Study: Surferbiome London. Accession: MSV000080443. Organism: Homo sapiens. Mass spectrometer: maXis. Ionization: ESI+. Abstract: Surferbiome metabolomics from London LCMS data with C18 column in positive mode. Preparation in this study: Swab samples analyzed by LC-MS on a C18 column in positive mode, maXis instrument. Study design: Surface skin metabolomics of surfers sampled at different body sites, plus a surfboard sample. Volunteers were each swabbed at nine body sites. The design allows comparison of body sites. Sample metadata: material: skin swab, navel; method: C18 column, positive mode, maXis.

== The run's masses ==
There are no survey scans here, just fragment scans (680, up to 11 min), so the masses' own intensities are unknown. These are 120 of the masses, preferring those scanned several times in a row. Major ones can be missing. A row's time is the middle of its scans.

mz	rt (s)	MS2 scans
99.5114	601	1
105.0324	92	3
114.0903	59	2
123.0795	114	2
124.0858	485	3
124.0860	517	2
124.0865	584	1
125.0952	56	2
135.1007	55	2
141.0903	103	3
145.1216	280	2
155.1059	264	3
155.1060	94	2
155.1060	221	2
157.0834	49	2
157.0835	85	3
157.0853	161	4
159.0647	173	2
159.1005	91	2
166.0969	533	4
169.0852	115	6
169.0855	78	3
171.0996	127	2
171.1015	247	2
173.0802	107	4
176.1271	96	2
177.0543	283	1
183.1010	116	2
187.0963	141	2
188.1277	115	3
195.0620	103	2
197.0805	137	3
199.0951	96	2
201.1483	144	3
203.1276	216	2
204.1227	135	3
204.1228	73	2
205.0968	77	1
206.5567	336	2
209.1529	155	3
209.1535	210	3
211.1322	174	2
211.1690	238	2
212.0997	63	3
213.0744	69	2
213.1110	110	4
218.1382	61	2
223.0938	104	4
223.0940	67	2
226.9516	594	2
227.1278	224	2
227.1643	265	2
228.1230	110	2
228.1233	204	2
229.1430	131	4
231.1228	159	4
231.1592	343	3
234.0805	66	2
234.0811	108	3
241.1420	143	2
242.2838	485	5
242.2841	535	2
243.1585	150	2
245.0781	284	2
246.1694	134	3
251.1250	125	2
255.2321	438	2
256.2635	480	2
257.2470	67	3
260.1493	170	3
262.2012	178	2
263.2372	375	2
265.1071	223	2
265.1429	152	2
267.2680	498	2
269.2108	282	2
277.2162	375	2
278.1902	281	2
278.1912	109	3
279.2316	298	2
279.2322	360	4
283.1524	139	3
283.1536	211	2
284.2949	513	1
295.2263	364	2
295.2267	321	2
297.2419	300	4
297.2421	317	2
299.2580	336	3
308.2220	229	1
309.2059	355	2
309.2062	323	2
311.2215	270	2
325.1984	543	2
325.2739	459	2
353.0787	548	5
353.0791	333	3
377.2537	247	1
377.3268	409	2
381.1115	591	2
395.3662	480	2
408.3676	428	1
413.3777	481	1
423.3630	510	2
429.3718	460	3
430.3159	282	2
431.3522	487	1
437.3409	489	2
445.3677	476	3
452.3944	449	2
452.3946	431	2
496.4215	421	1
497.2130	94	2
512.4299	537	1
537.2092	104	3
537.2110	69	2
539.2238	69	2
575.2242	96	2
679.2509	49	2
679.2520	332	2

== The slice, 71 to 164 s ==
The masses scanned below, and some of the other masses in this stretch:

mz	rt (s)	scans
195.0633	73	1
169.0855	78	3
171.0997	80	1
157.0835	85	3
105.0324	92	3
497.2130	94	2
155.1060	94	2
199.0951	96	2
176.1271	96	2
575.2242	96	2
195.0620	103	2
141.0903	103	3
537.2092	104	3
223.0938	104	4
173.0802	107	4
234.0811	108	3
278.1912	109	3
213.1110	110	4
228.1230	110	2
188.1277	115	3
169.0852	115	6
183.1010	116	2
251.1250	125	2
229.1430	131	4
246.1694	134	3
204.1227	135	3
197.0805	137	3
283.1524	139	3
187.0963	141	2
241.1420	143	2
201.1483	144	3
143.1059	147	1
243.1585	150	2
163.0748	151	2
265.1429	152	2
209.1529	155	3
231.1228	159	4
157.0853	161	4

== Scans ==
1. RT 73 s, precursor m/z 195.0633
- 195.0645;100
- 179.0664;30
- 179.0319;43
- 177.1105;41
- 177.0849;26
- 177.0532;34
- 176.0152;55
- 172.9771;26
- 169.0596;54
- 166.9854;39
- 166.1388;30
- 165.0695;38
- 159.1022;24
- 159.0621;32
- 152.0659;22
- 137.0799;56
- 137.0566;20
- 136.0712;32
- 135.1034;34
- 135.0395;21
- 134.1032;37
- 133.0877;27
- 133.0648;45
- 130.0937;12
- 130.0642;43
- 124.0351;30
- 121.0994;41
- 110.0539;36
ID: Fragments with one fitting formula: 130.0642 C9H8N+. Possible markers: 130.0642 (indole methylene). No confident formula. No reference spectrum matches.

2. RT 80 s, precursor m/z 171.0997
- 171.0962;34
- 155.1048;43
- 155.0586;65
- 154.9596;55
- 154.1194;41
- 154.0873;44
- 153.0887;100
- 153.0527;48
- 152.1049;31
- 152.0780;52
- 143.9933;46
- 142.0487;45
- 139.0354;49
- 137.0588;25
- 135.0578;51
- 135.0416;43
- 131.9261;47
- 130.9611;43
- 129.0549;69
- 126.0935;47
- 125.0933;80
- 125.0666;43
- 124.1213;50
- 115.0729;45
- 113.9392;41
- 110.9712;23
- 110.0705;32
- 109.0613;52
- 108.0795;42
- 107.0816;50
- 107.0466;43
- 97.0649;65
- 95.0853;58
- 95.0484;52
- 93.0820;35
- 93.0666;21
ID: Neutral losses: H2O to 153.0887, CH2O2 to 125.0933. Fragments with one fitting formula: 110.0705 C5H8N3+, 108.0795 C7H10N+, 97.0649 C6H9O+, 95.0853 C7H11+. Possible markers: 110.0705 (histidine immonium). No confident formula. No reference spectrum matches.

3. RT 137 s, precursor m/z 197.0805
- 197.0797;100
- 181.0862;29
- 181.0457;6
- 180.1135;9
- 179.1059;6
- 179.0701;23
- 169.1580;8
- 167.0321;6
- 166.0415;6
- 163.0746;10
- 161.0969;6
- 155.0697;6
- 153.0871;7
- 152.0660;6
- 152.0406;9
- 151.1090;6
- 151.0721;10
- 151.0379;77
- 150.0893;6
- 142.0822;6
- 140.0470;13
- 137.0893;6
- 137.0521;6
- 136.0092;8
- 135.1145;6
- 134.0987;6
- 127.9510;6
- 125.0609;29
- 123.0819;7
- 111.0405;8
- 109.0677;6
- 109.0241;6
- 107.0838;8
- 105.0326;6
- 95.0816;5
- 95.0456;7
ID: Likely formula C10H12O4 ([M+H]+, ion C10H13O4+). (p = 0.77).
Peaks:
  m/z 105.0326 C7H5O+
  m/z 140.0470 C7H8O3+•
  m/z 151.0379 C8H7O3+
  m/z 155.0697 C8H11O3+
  m/z 179.0701 C10H11O3+
  m/z 197.0797 C10H13O4+ (precursor)

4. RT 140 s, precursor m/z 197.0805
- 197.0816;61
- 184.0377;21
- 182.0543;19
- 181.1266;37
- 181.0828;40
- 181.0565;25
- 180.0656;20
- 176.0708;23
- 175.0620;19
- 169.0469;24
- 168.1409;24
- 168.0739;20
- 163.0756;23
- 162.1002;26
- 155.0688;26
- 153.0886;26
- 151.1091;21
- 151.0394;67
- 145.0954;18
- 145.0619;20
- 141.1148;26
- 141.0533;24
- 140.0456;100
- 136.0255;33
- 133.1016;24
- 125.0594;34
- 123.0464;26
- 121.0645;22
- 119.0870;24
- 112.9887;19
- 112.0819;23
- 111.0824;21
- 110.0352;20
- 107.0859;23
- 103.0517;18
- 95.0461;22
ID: Best ion formula, uncertain: C10H13O4+.

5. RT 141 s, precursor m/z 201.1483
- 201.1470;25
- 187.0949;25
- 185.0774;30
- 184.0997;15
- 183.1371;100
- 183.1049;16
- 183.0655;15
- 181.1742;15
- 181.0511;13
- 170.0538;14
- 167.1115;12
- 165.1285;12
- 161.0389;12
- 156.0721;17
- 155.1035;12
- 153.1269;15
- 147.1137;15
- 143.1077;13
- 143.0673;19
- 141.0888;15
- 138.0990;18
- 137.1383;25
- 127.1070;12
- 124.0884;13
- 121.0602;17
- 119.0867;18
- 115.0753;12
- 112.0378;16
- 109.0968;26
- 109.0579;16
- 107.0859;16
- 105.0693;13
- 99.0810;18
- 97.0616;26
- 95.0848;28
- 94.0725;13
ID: The ion is C11H21O3+. Much of the strong signal is not assigned to this ion.

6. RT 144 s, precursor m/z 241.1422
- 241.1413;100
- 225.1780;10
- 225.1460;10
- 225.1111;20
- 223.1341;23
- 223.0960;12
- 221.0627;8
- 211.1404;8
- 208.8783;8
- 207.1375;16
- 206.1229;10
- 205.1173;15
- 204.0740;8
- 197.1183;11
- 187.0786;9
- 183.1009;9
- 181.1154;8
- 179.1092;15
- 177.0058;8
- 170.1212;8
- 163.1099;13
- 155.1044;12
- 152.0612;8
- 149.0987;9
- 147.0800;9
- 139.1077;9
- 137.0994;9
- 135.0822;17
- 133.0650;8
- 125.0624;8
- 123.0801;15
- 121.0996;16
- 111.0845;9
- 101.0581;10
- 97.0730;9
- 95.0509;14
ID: Best ion formula, uncertain: C11H22NaO4+. This ion alone may not settle the call.

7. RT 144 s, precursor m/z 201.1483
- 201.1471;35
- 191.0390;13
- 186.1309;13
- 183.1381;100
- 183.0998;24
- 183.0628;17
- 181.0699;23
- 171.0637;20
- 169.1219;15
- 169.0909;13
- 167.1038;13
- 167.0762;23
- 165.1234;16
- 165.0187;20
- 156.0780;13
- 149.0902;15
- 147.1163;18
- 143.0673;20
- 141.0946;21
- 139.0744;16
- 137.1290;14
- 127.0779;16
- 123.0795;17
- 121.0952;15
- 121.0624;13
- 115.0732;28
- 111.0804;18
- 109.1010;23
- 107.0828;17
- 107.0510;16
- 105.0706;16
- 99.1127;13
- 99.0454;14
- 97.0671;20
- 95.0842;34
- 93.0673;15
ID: The ion is C11H21O3+.

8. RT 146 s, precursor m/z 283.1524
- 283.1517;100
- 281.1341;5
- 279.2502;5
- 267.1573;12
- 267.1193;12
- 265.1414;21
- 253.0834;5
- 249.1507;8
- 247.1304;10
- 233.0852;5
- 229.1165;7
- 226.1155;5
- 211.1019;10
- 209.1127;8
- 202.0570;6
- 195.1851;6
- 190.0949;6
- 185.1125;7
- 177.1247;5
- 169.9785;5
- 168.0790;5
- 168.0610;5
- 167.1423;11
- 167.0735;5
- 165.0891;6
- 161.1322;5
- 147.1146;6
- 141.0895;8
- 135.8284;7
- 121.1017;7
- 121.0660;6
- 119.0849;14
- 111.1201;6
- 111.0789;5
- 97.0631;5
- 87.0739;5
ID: Best ion formula, uncertain: C15H23O5+. This scan alone may not settle the call.

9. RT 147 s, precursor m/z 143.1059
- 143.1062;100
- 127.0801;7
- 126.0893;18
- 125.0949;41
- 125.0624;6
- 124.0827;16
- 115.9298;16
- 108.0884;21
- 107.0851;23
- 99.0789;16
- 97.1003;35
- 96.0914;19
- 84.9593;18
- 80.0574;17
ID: The ion is C8H15O2+. This ion alone may not settle the call.

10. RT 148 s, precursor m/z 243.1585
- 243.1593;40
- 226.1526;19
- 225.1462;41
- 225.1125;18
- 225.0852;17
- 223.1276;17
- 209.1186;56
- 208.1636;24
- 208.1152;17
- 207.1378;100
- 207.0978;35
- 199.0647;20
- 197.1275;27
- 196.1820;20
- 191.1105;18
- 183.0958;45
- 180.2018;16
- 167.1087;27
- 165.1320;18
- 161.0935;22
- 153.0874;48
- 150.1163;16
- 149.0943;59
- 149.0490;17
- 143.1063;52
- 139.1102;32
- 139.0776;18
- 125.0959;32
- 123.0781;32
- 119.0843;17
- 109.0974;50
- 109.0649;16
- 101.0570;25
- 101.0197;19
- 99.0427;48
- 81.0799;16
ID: The ion is C13H23O4+. This scan alone may not settle the call. Much of the strong signal is not assigned to this ion.

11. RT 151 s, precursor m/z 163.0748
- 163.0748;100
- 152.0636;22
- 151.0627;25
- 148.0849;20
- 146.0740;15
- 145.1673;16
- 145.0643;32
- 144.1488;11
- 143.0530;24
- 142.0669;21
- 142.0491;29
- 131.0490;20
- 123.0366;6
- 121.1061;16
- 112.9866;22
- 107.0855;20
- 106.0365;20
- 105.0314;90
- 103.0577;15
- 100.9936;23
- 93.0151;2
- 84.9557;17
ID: The ion is C10H11O2+. This scan alone may not settle the call. Much of the strong signal is not assigned to this ion.

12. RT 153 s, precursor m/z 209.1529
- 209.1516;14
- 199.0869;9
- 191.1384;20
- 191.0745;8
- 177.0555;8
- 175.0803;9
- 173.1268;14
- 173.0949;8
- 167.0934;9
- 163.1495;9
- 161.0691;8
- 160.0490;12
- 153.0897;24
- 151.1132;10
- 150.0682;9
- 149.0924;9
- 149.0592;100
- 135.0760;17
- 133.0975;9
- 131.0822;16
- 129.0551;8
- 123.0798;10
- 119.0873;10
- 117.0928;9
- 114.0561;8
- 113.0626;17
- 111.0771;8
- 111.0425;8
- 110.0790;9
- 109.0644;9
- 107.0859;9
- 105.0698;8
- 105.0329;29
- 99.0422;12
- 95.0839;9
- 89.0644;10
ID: Best ion formula, uncertain: C13H21O2+. Much of the strong signal is not assigned to this ion.

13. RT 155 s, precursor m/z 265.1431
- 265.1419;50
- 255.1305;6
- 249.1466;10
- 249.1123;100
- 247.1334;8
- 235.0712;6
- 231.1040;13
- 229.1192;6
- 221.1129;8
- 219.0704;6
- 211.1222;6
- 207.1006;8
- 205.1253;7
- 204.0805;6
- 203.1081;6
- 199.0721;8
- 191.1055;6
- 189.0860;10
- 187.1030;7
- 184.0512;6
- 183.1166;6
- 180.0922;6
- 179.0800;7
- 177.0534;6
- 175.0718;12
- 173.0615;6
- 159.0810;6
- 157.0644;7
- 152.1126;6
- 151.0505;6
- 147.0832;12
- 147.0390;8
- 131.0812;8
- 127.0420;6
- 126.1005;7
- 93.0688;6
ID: Best ion formula, uncertain: C15H21O4+. (p = 0.81).
Ranked candidates for C15H20O4 [M+H]+:
  Michelenolide, C=C1C(=O)OC2C1CCC1(C)OC1CCC1(C)OC21 (13%)
  C=C1C(=O)OC2CC(C)=CCCC3(C)OC3C(O)C12 (3%)
  14-Hydroxy-Parthenolide, C=C1C(=O)OC2C1CCC(CO)=CCCC1(C)OC21 (3%)
  other (81%)
Peaks:
  m/z 93.0688 C7H9+
  m/z 177.0534 C10H9O3+
  m/z 183.1166 C14H15+
  m/z 191.1055 C12H15O2+
  m/z 207.1006 C12H15O3+
  m/z 249.1123 C14H17O4+
  m/z 265.1419 C15H21O4+ (precursor)

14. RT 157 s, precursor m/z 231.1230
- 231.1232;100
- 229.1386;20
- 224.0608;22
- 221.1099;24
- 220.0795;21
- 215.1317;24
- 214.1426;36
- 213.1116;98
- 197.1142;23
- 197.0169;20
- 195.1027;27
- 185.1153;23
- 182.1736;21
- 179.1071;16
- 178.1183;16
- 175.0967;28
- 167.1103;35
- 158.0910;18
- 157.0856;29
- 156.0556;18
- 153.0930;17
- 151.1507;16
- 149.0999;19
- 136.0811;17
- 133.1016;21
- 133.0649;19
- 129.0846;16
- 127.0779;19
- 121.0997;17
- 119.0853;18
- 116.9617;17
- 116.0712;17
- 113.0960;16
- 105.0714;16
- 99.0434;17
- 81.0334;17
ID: Best ion formula, uncertain: C11H19O5+.

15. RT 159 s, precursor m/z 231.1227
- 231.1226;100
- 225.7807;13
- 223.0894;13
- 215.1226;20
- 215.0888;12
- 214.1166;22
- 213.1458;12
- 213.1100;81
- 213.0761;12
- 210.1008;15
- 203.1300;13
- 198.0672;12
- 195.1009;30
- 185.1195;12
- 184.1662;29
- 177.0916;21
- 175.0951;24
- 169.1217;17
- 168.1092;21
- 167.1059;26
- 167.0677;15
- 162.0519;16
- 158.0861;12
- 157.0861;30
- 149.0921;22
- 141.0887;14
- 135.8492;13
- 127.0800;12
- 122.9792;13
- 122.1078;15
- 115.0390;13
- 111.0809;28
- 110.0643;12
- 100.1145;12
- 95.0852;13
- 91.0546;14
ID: The ion is C11H19O5+.

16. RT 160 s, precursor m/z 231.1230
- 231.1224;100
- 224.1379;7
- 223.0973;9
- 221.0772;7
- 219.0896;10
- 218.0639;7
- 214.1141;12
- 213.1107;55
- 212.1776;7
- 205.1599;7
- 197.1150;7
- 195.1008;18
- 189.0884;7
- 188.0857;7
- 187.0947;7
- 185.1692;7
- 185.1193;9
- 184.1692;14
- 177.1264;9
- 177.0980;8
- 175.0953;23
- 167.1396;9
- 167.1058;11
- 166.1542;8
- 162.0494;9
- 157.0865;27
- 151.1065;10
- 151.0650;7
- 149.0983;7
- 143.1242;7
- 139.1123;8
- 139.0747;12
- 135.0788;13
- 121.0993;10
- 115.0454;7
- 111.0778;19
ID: The ion is C11H19O5+.

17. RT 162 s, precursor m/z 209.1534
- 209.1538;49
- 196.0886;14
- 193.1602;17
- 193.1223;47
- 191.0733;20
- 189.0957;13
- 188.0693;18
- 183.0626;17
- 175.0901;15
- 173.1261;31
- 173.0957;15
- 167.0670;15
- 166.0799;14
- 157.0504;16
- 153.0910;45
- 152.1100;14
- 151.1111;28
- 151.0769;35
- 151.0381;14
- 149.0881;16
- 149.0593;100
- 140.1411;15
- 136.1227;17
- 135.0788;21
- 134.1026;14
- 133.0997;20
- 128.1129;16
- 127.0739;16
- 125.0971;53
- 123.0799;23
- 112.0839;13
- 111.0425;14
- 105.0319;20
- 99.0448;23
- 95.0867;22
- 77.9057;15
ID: Best ion formula, uncertain: C13H21O2+. Much of the strong signal is not assigned to this ion.

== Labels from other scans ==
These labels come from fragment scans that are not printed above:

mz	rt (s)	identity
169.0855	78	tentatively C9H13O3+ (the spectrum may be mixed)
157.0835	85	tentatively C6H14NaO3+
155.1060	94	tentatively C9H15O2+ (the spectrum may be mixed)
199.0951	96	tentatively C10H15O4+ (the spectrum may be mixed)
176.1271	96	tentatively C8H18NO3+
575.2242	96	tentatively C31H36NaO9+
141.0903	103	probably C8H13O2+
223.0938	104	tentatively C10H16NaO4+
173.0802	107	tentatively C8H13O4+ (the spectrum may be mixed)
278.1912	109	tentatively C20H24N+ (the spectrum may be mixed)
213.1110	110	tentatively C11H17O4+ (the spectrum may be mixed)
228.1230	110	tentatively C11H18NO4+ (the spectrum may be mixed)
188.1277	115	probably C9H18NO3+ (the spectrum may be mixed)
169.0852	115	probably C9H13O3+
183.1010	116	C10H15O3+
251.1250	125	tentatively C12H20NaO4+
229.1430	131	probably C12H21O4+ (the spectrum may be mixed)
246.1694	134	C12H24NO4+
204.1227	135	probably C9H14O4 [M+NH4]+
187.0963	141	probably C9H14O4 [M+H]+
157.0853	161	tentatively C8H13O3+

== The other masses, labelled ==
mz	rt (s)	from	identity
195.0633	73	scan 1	no label
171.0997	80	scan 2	no label
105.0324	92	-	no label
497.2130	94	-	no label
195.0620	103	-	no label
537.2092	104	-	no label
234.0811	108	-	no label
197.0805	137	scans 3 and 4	probably C10H12O4 [M+H]+
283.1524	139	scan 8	tentatively C15H23O5+
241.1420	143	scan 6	tentatively C11H22NaO4+
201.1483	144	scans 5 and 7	probably C11H21O3+ (the spectrum may be mixed)
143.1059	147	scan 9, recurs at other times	probably C8H15O2+ (perhaps background, or a peak's tail)
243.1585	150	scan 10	probably C13H23O4+ (the spectrum may be mixed)
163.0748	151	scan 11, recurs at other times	probably C10H11O2+ (the spectrum may be mixed) (perhaps background, or a peak's tail)
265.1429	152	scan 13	tentatively C15H21O4+
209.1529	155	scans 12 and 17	tentatively C13H21O2+ (the spectrum may be mixed)
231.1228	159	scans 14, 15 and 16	tentatively C11H19O5+